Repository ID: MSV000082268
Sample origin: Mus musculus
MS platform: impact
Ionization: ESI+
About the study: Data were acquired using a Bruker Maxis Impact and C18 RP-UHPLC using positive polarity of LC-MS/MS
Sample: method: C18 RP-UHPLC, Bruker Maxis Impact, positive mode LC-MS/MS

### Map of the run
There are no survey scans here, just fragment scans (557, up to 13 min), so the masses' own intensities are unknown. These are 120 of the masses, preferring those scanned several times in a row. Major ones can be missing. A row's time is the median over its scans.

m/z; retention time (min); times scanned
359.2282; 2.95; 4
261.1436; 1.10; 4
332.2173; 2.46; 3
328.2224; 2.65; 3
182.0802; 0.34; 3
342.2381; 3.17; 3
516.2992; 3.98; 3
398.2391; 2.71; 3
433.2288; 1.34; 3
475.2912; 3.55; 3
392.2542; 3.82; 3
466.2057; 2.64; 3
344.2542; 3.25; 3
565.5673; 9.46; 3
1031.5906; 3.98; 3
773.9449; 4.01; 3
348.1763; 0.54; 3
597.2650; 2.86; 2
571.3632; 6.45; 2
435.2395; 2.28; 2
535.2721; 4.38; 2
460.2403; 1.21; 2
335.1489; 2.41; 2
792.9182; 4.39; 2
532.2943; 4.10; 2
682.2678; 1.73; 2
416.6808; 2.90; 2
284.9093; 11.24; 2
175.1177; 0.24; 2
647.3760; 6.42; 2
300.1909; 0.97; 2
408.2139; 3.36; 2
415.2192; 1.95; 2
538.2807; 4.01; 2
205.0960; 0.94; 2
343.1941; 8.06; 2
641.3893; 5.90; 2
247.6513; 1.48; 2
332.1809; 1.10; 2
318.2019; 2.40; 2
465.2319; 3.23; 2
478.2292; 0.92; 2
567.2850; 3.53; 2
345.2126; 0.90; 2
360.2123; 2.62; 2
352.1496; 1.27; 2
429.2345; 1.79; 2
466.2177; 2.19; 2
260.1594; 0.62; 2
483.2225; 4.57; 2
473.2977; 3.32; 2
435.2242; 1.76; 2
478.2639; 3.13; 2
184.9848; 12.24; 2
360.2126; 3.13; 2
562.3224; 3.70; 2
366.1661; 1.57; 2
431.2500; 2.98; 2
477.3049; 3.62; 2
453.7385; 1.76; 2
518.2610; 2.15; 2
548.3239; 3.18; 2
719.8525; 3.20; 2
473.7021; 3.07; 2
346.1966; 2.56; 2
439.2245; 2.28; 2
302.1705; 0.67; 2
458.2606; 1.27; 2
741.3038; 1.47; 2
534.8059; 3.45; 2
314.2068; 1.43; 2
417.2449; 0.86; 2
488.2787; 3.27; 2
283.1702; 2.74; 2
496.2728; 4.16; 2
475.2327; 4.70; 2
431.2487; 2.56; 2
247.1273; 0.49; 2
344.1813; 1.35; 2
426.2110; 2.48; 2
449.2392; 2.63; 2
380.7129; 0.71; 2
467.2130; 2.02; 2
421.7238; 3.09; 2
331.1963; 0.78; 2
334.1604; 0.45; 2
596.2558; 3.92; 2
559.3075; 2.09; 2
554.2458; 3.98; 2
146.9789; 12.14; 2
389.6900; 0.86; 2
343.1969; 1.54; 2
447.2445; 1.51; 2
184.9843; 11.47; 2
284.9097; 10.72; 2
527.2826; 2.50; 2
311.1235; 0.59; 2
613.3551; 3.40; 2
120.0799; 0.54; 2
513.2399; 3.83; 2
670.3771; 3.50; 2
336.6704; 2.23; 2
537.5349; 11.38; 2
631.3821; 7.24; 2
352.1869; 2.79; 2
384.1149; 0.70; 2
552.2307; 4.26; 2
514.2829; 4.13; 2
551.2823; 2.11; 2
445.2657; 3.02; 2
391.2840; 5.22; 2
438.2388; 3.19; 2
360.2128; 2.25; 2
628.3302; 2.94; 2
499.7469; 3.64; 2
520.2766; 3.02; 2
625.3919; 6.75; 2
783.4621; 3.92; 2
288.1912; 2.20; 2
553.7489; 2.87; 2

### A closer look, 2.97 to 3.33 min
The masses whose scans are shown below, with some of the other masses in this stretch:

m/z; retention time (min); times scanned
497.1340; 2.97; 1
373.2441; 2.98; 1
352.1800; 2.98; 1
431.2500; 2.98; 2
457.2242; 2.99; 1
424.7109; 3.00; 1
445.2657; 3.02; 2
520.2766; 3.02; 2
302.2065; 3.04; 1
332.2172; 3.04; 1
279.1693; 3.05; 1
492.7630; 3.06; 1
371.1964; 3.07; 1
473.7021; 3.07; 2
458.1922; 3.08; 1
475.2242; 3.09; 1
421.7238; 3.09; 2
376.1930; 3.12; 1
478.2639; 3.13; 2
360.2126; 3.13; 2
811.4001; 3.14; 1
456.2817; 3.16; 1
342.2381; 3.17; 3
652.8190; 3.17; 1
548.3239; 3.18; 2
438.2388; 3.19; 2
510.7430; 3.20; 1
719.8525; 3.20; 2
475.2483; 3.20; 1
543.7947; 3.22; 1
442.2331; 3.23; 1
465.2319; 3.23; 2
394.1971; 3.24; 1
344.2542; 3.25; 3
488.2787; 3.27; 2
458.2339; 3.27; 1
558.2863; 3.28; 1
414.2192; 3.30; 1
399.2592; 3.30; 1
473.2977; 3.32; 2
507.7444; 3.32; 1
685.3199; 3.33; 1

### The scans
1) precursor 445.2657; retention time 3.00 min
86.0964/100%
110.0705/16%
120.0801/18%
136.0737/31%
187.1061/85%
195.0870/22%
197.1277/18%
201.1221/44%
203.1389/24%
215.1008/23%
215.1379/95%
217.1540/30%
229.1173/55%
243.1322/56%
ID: Ion C20H37N4O7+, likely [M+H]+ of C20H36N4O7; structure open.
Annotated peaks: m/z 86.0964 C5H12N+ | m/z 110.0705 C5H8N3+ | m/z 136.0737 C6H8N4+• | m/z 187.1061 C8H15N2O3+ | m/z 195.0870 C8H11N4O2+ | m/z 197.1277 C10H17N2O2+ | m/z 201.1221 C9H17N2O3+ | m/z 215.1008 C9H15N2O4+ | m/z 215.1379 C10H19N2O3+ | m/z 217.1540 C10H21N2O3+ | m/z 229.1173 C10H17N2O4+ | m/z 243.1322 C11H19N2O4+

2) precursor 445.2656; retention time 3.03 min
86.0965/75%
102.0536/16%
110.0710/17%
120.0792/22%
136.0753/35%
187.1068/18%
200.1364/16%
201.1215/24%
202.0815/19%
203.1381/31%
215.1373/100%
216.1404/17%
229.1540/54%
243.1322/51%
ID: Ion C20H37N4O7+, likely [M+H]+ of C20H36N4O7; structure open.
Annotated peaks: m/z 86.0965 C5H12N+ | m/z 102.0536 C4H8NO2+ | m/z 110.0710 C5H8N3+ | m/z 136.0753 C8H10NO+ | m/z 187.1068 C8H15N2O3+ | m/z 201.1215 C9H17N2O3+ | m/z 202.0815 C7H12N3O4+ | m/z 203.1381 C9H19N2O3+ | m/z 215.1373 C10H19N2O3+ | m/z 229.1540 C11H21N2O3+ | m/z 243.1322 C11H19N2O4+

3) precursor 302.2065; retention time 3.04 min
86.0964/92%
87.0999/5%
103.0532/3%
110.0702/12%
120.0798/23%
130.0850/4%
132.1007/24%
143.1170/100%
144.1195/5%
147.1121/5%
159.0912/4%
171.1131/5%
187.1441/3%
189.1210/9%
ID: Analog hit: Gly-Ile | CCC(C)C(NC(=O)CN)C(=O)O | [M+H]+ | delta +113.0841 | +C6H11NO. Likely C14H27N3O4, observed as [M+H]+. Likely change: a leucine or isoleucine residue added. Treat the relationship as a lead only.
Annotated peaks: m/z 86.0964 C5H12N+ | m/z 103.0532 C8H7+ | m/z 110.0702 C5H8N3+ (C9H20O4 lost) | m/z 130.0850 C6H12NO2+ (C8H16N2O2 lost) | m/z 132.1007 C6H14NO2+ (C8H14N2O2 lost) | m/z 143.1170 C7H15N2O+ (C7H13NO3 lost) | m/z 147.1121 C6H15N2O2+ (C8H13NO2 lost)

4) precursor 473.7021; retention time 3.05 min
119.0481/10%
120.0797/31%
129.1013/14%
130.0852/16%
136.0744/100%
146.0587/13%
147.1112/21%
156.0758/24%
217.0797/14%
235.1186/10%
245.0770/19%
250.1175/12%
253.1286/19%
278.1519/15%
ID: Low-mass fragments fit 147.1112 C6H15N2O2+. No formula scored well. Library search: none.

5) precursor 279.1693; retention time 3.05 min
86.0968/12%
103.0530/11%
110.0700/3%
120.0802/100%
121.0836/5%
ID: Tentatively H-Phe-Leu-OH, CC(C)CC(NC(=O)C(N)Cc1ccccc1)C(=O)O or a related isomer (C15H22N2O3, [M+H]+). Class: Carboxylic acids and derivatives.
Annotated peaks: m/z 86.0968 C5H12N+ (C10H11NO3 lost) | m/z 103.0530 C8H7+ (C7H16N2O3 lost)

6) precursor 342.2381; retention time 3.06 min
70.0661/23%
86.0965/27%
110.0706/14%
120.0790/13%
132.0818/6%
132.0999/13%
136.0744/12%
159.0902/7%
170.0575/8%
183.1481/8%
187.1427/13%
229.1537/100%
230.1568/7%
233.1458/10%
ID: Ion C17H32N3O4+, likely [M+H]+ of C17H31N3O4; structure open. Class: Carboxylic acids and derivatives.
Possible structures for C17H31N3O4 [M+H]+ (probability): diprotin A, CCC(C)C(N)C(=O)N1CCCC1C(=O)NC(C(=O)O)C(C)CC, p=24% | Leu-Pro-Ile, CCC(C)C(NC(=O)C1CCCN1C(=O)C(N)CC(C)C)C(=O)O, p=9% | Ile-Pro-Leu, CCC(C)C(N)C(=O)N1CCCC1C(=O)NC(CC(C)C)C(=O)O, p=7% | CCC(C)C(N)C(=O)N1CCCC1C(=O)NC(C(=O)OC)C(C)C (in silico), p=3% | something else, p=57%
Annotated peaks: m/z 86.0965 C5H12N+ | m/z 110.0706 C5H8N3+ | m/z 136.0744 C8H10NO+ | m/z 159.0902 C10H11N2+ | m/z 183.1481 C10H19N2O+ (C7H13NO3 lost) | m/z 187.1427 C9H19N2O2+ (C8H13NO2 lost) | m/z 229.1537 C11H21N2O3+ (C6H11NO lost)

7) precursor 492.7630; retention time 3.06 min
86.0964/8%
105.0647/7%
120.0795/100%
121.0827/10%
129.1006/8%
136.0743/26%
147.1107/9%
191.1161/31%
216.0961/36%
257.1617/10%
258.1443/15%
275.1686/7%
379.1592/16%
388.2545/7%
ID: Low-mass fragments fit 105.0647 C3H9N2O2+, 86.0964 C5H12N+. No formula scored well. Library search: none.

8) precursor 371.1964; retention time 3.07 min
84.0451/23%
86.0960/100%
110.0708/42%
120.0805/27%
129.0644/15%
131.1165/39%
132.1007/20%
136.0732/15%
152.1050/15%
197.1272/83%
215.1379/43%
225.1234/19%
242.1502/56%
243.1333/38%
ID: Low-mass fragments fit 129.0644 C5H9N2O2+, 86.0960 C5H12N+. Commonly read as 86.0960 (leucine or isoleucine immonium), though other structures fit. No formula scored well. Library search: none.

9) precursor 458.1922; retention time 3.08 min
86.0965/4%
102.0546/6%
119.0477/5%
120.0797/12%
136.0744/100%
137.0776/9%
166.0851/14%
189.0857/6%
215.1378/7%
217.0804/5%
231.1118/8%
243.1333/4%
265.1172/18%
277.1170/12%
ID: Tentatively Tyr-Glu-Phe, NC(Cc1ccc(O)cc1)C(=O)NC(CCC(=O)O)C(=O)NC(Cc1ccccc1)C(=O)O or a related isomer (C23H27N3O7, [M+H]+).
Annotated peaks: m/z 86.0965 C5H12N+ | m/z 102.0546 C4H8NO2+ | m/z 119.0477 C8H7O+ | m/z 136.0744 C8H10NO+ | m/z 166.0851 C9H12NO2+ | m/z 189.0857 C7H13N2O4+ | m/z 215.1378 C10H19N2O3+ | m/z 217.0804 C8H13N2O5+ | m/z 231.1118 C13H15N2O2+ | m/z 243.1333 C11H19N2O4+ | m/z 265.1172 C13H17N2O4+ (C10H11NO3 lost) | m/z 277.1170 C14H17N2O4+ (C9H11NO3 lost)

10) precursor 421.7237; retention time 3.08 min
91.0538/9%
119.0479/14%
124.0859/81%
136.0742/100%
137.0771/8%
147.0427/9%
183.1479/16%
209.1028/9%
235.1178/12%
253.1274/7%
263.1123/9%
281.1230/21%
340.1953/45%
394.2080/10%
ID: Low-mass fragments fit 124.0859 C6H10N3+, 91.0538 C7H7+. No formula scored well. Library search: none.

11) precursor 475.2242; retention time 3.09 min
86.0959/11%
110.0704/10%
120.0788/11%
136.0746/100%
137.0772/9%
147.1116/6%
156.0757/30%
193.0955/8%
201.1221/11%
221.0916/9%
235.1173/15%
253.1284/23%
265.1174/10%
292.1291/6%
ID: Low-mass fragments fit 156.0757 C6H10N3O2+, 147.1116 C6H15N2O2+, 110.0704 C5H8N3+, 86.0959 C5H12N+. No formula scored well. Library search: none.

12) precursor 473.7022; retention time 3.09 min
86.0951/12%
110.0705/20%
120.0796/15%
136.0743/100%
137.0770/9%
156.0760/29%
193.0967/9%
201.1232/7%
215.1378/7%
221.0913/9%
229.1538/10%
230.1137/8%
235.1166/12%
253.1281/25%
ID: Low-mass fragments fit 110.0705 C5H8N3+, 86.0951 C5H12N+. Commonly read as 110.0705 (histidine immonium), though other structures fit. No formula scored well. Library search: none.

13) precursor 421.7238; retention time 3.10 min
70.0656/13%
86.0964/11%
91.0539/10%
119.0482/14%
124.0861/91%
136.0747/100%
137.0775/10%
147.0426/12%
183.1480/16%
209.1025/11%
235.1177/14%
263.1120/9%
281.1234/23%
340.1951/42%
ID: Low-mass fragments fit 91.0539 C7H7+, 86.0964 C5H12N+. No formula scored well. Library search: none.

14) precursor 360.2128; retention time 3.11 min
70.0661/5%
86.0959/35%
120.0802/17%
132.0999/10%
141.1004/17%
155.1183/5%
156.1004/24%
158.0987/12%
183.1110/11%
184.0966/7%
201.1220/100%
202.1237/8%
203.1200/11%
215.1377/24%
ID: Ion C16H30N3O6+, likely [M+H]+ of C16H29N3O6; structure open. Class: Polypeptides.
Possible structures for C16H29N3O6 [M+H]+ (probability): Asp-Ile-Ile, CCC(C)C(NC(=O)C(NC(=O)C(N)CC(=O)O)C(C)CC)C(=O)O, p=11% | Asp-Leu-Ile, CCC(C)C(NC(=O)C(CC(C)C)NC(=O)C(N)CC(=O)O)C(=O)O, p=8% | Asp-Leu-Leu, CC(C)CC(NC(=O)C(CC(C)C)NC(=O)C(N)CC(=O)O)C(=O)O, p=7% | Asp-Ile-Leu, CCC(C)C(NC(=O)C(N)CC(=O)O)C(=O)NC(CC(C)C)C(=O)O, p=7% | something else, p=67%
Annotated peaks: m/z 86.0959 C5H12N+ | m/z 141.1004 C7H13N2O+ | m/z 156.1004 C8H14NO2+ | m/z 183.1110 C9H15N2O2+ (C7H15NO4 lost) | m/z 184.0966 C9H14NO3+ (C7H16N2O3 lost) | m/z 201.1220 C9H17N2O3+ (C7H13NO3 lost) | m/z 215.1377 C10H19N2O3+ (C6H11NO3 lost)

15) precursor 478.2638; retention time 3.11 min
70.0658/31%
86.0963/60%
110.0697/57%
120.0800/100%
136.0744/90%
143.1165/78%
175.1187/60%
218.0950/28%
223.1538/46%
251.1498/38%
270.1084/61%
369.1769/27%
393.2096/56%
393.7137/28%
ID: Ion C21H37N5NaO6+, likely [M+Na]+ of C21H37N5O6; structure open. Another ion of the same compound would help confirm this.
Annotated peaks: m/z 86.0963 C5H12N+ | m/z 136.0744 C8H10NO+ | m/z 143.1165 C7H15N2O+ | m/z 218.0950 C16H12N+ | m/z 223.1538 C11H19N4O+ | m/z 270.1084 C14H17NNaO3+

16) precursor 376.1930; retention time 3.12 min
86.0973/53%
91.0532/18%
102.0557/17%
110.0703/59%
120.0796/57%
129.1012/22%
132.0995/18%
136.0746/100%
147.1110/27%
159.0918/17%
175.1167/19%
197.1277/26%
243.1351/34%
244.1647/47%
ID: Low-mass fragments fit 147.1110 C6H15N2O2+, 110.0703 C5H8N3+, 91.0532 C7H7+. Commonly read as 110.0703 (histidine immonium), 91.0532 (benzyl or tropylium), though other structures fit. No formula scored well. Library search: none.

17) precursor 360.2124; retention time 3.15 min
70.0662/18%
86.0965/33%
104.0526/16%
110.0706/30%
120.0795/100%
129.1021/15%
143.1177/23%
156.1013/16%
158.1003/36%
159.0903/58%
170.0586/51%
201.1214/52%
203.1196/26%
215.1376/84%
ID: Ion C16H30N3O6+, likely [M+H]+ of C16H29N3O6; structure open. Class: Polypeptides. This scan alone may not settle the call.
Possible structures for C16H29N3O6 [M+H]+ (probability): Asp-Ile-Ile, CCC(C)C(NC(=O)C(NC(=O)C(N)CC(=O)O)C(C)CC)C(=O)O, p=10% | Asp-Leu-Ile, CCC(C)C(NC(=O)C(CC(C)C)NC(=O)C(N)CC(=O)O)C(=O)O, p=7% | Asp-Leu-Leu, CC(C)CC(NC(=O)C(CC(C)C)NC(=O)C(N)CC(=O)O)C(=O)O, p=7% | Asp-Ile-Leu, CCC(C)C(NC(=O)C(N)CC(=O)O)C(=O)NC(CC(C)C)C(=O)O, p=7% | something else, p=69%
Annotated peaks: m/z 86.0965 C5H12N+ | m/z 110.0706 C5H8N3+ | m/z 129.1021 C6H13N2O+ | m/z 143.1177 C7H15N2O+ | m/z 156.1013 C8H14NO2+ | m/z 159.0903 C10H11N2+ | m/z 170.0586 C11H8NO+ | m/z 201.1214 C9H17N2O3+ (C7H13NO3 lost) | m/z 215.1376 C10H19N2O3+ (C6H11NO3 lost)

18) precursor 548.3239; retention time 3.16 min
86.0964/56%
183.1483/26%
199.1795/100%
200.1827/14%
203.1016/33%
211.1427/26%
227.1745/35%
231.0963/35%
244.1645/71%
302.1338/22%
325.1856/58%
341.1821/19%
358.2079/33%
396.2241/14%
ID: Tentative composition C27H50NO8S+. This spectrum alone may not be enough to confirm it. Much of the strong signal is not assigned to this ion.

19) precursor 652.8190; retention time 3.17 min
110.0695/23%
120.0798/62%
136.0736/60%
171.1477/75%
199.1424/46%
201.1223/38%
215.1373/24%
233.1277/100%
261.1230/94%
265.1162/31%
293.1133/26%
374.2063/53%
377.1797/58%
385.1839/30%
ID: No formula scored well. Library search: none.

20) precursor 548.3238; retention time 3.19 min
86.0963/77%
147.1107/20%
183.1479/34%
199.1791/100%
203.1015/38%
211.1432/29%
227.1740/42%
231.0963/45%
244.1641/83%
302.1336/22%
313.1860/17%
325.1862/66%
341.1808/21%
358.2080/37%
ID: Tentative composition C27H50NO8S+. This spectrum alone may not be enough to confirm it.

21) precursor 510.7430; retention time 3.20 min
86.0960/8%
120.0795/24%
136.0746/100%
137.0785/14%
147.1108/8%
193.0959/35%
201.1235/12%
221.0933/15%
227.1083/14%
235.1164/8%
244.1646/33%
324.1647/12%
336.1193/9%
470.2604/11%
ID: Low-mass fragments fit 86.0960 C5H12N+. No formula scored well. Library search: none.

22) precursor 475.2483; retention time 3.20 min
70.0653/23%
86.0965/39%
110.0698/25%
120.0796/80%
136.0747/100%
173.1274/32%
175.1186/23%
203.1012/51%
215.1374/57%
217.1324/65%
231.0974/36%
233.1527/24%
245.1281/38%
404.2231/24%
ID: Low-mass fragments fit 110.0698 C5H8N3+, 86.0965 C5H12N+, 70.0653 C4H8N+. Commonly read as 110.0698 (histidine immonium), 86.0965 (leucine or isoleucine immonium), 70.0653 (proline immonium), though other structures fit. No formula scored well. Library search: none.

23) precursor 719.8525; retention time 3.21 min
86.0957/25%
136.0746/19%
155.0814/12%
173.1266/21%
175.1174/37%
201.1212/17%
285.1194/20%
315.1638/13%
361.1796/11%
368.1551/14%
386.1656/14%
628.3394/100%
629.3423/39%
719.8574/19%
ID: Low-mass fragments fit 86.0957 C5H12N+. Commonly read as 86.0957 (leucine or isoleucine immonium), though other structures fit. No formula scored well. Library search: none.

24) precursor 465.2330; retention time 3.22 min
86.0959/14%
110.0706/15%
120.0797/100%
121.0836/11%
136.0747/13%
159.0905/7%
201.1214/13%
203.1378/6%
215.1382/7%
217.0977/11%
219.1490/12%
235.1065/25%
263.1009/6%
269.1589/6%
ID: Ion C22H33N4O7+, likely [M+H]+ of C22H32N4O7; structure open. This scan alone may not settle the call.
Annotated peaks: m/z 86.0959 C5H12N+ | m/z 110.0706 C5H8N3+ | m/z 136.0747 C8H10NO+ | m/z 159.0905 C10H11N2+ | m/z 201.1214 C9H17N2O3+ | m/z 203.1378 C9H19N2O3+ | m/z 215.1382 C10H19N2O3+ | m/z 235.1065 C12H15N2O3+ | m/z 263.1009 C13H15N2O4+

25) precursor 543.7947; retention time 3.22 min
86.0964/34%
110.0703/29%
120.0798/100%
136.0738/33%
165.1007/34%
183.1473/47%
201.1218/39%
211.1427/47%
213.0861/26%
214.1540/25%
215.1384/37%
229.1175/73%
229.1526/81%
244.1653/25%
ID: Low-mass fragments fit 110.0703 C5H8N3+, 86.0964 C5H12N+. Commonly read as 110.0703 (histidine immonium), 86.0964 (leucine or isoleucine immonium), though other structures fit. No formula scored well. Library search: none.

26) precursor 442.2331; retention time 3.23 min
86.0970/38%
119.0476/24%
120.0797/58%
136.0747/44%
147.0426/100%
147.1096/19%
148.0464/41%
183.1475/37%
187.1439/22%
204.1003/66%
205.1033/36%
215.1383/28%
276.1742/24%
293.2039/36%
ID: Tentative composition C24H32N3O5+.
Possible structures for C24H31N3O5 [M+H]+ (probability): Tyr-Phe-Ile, CCC(C)C(NC(=O)C(Cc1ccccc1)NC(=O)C(N)Cc1ccc(O)cc1)C(=O)O, p=9% | Tyr-Phe-Leu, CC(C)CC(NC(=O)C(Cc1ccccc1)NC(=O)C(N)Cc1ccc(O)cc1)C(=O)O, p=7% | Leu-Tyr-Phe, CC(C)CC(N)C(=O)NC(Cc1ccc(O)cc1)C(=O)NC(Cc1ccccc1)C(=O)O, p=6% | Phe-Ile-Tyr, CCC(C)C(NC(=O)C(N)Cc1ccccc1)C(=O)NC(Cc1ccc(O)cc1)C(=O)O, p=6% | Phe-Leu-Tyr, CC(C)CC(NC(=O)C(N)Cc1ccccc1)C(=O)NC(Cc1ccc(O)cc1)C(=O)O, p=6% | something else, p=66%
Annotated peaks: m/z 119.0476 C8H7O+ | m/z 136.0747 C8H10NO+ | m/z 147.0426 C9H7O2+ | m/z 183.1475 C10H19N2O+ | m/z 187.1439 C9H19N2O2+ | m/z 204.1003 C12H14NO2+ | m/z 215.1383 C10H19N2O3+ | m/z 276.1742 C20H22N+ (C4H10N2O5 lost)

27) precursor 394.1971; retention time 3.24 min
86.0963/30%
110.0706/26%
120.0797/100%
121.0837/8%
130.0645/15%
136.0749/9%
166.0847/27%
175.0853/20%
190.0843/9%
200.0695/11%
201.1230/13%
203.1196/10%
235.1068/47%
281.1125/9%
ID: Ion C19H28N3O6+, likely [M+H]+ of C19H27N3O6; structure open. Class: Polypeptides.
Possible structures for C19H27N3O6 [M+H]+ (probability): Asp-Phe-Ile, CCC(C)C(NC(=O)C(Cc1ccccc1)NC(=O)C(N)CC(=O)O)C(=O)O, p=7% | Asp-Phe-Leu, CC(C)CC(NC(=O)C(Cc1ccccc1)NC(=O)C(N)CC(=O)O)C(=O)O, p=3% | something else, p=90%
Annotated peaks: m/z 86.0963 C5H12N+ | m/z 110.0706 C5H8N3+ | m/z 130.0645 C9H8N+ | m/z 136.0749 C8H10NO+ | m/z 166.0847 C9H12NO2+ | m/z 175.0853 C10H11N2O+ | m/z 190.0843 C11H12NO2+ | m/z 200.0695 C12H10NO2+ (C7H18N2O4 lost) | m/z 201.1230 C9H17N2O3+ (C10H11NO3 lost) | m/z 235.1068 C12H15N2O3+ (C7H13NO3 lost) | m/z 281.1125 C13H17N2O5+ (C6H11NO lost)

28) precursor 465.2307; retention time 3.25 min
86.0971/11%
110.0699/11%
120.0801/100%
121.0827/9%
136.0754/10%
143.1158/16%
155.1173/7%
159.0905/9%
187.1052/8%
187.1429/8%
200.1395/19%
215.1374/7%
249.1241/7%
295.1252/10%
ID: Low-mass fragments fit 159.0905 C10H11N2+, 155.1173 C8H15N2O+, 136.0754 C8H10NO+, 110.0699 C5H8N3+. No formula scored well. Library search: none.

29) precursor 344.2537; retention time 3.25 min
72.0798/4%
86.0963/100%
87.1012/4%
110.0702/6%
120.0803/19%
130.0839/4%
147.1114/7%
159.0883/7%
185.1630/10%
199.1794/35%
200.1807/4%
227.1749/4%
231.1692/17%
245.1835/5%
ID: Tentatively Leu-Ile-Val, CCC(C)C(NC(=O)C(N)CC(C)C)C(=O)NC(C(=O)O)C(C)C or a related isomer (C17H33N3O4, [M+H]+).
Annotated peaks: m/z 72.0798 C4H10N+ | m/z 86.0963 C5H12N+ | m/z 110.0702 C5H8N3+ | m/z 147.1114 C6H15N2O2+ (C11H19NO2 lost) | m/z 185.1630 C10H21N2O+ (C7H13NO3 lost) | m/z 199.1794 C11H23N2O+ (C6H11NO3 lost) | m/z 231.1692 C11H23N2O3+ (C6H11NO lost) | m/z 245.1835 C12H25N2O3+ (C5H9NO lost)

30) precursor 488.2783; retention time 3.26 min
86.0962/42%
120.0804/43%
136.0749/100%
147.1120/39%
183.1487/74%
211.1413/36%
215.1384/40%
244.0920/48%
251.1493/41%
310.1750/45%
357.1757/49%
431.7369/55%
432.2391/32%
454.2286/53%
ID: Low-mass fragments fit 147.1120 C6H15N2O2+, 136.0749 C8H10NO+, 86.0962 C5H12N+. Commonly read as 136.0749 (tyrosine immonium), 86.0962 (leucine or isoleucine immonium), though other structures fit. No formula scored well. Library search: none.

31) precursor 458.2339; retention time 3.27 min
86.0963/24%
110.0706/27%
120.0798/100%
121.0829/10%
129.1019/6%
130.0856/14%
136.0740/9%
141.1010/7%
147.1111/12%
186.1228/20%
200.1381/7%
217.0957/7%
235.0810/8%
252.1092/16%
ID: Low-mass fragments fit 147.1111 C6H15N2O2+, 130.0856 C6H12NO2+, 129.1019 C6H13N2O+, 86.0963 C5H12N+. Commonly read as 86.0963 (leucine or isoleucine immonium), though other structures fit. No formula scored well. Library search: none.

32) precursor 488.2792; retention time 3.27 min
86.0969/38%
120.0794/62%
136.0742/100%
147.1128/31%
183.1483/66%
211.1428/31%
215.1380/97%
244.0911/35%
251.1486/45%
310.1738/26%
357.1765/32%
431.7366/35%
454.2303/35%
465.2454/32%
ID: No formula scored well. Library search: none.

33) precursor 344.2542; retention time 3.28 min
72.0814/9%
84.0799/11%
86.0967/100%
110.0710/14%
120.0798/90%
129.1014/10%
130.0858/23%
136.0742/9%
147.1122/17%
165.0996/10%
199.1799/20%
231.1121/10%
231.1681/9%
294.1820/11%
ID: Tentatively Leu-Ile-Val, CCC(C)C(NC(=O)C(N)CC(C)C)C(=O)NC(C(=O)O)C(C)C or a related isomer (C17H33N3O4, [M+H]+).
Annotated peaks: m/z 84.0799 C5H10N+ | m/z 86.0967 C5H12N+ | m/z 110.0710 C5H8N3+ | m/z 129.1014 C6H13N2O+ | m/z 130.0858 C6H12NO2+ | m/z 136.0742 C8H10NO+ | m/z 147.1122 C6H15N2O2+ (C11H19NO2 lost) | m/z 199.1799 C11H23N2O+ (C6H11NO3 lost) | m/z 231.1681 C11H23N2O3+ (C6H11NO lost)

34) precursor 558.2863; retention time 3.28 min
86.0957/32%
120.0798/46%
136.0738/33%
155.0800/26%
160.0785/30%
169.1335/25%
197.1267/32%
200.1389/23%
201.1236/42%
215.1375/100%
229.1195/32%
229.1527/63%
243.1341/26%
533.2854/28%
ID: Low-mass fragments fit 86.0957 C5H12N+. Commonly read as 86.0957 (leucine or isoleucine immonium), though other structures fit. No formula scored well. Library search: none.

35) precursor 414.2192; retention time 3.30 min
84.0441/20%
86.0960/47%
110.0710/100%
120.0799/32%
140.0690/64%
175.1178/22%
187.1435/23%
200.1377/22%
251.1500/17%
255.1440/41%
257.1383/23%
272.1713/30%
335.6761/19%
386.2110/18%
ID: Low-mass fragments fit 86.0960 C5H12N+, 84.0441 C4H6NO+. Commonly read as 86.0960 (leucine or isoleucine immonium), 84.0441 (glutamate or glutamine fragment), though other structures fit. No formula scored well. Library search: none.

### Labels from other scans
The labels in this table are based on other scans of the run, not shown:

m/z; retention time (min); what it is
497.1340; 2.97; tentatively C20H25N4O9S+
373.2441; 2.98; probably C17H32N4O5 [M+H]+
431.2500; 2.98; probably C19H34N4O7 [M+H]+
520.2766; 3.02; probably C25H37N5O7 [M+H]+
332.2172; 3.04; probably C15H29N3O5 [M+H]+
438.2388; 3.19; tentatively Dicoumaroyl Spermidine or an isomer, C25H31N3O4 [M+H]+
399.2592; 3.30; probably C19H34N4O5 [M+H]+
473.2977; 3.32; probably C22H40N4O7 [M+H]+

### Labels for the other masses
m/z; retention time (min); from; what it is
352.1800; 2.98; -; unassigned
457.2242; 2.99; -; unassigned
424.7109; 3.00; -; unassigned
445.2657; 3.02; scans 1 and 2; probably C20H36N4O7 [M+H]+
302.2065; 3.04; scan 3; probably C14H27N3O4 [M+H]+
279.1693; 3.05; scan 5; tentatively H-Phe-Leu-OH or an isomer, C15H22N2O3 [M+H]+
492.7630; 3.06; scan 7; unassigned
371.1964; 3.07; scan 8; unassigned
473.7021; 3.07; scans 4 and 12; unassigned
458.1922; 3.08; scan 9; tentatively Tyr-Glu-Phe or an isomer, C23H27N3O7 [M+H]+
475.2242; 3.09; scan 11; unassigned
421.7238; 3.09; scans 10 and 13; unassigned
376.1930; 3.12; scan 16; unassigned
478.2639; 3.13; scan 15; probably C21H37N5O6 [M+Na]+
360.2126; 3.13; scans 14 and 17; probably C16H29N3O6 [M+H]+
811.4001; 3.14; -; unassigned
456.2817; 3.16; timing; probably [M+H]+ of the molecule that gives 478.2639 (C21H37N5O6)
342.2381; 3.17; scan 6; probably C17H31N3O4 [M+H]+
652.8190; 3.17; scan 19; unassigned
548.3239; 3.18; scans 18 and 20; tentatively C27H50NO8S+ (the spectrum may be mixed)
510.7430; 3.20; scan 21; unassigned
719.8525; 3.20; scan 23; unassigned
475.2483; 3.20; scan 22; unassigned
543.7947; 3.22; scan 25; unassigned
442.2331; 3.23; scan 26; tentatively C24H32N3O5+
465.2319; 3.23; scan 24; probably C22H32N4O7 [M+H]+
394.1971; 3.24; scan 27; probably C19H27N3O6 [M+H]+
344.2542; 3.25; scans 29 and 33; tentatively Leu-Ile-Val or an isomer, C17H33N3O4 [M+H]+
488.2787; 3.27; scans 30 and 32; unassigned
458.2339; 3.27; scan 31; unassigned
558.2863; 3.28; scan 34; unassigned
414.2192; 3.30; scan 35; unassigned
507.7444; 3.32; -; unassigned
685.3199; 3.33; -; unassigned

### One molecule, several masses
- At 3.13 min, 2 masses probably come from one molecule, C21H37N5O6: 478.2639 [M+Na]+ and 456.2817 [M+H]+.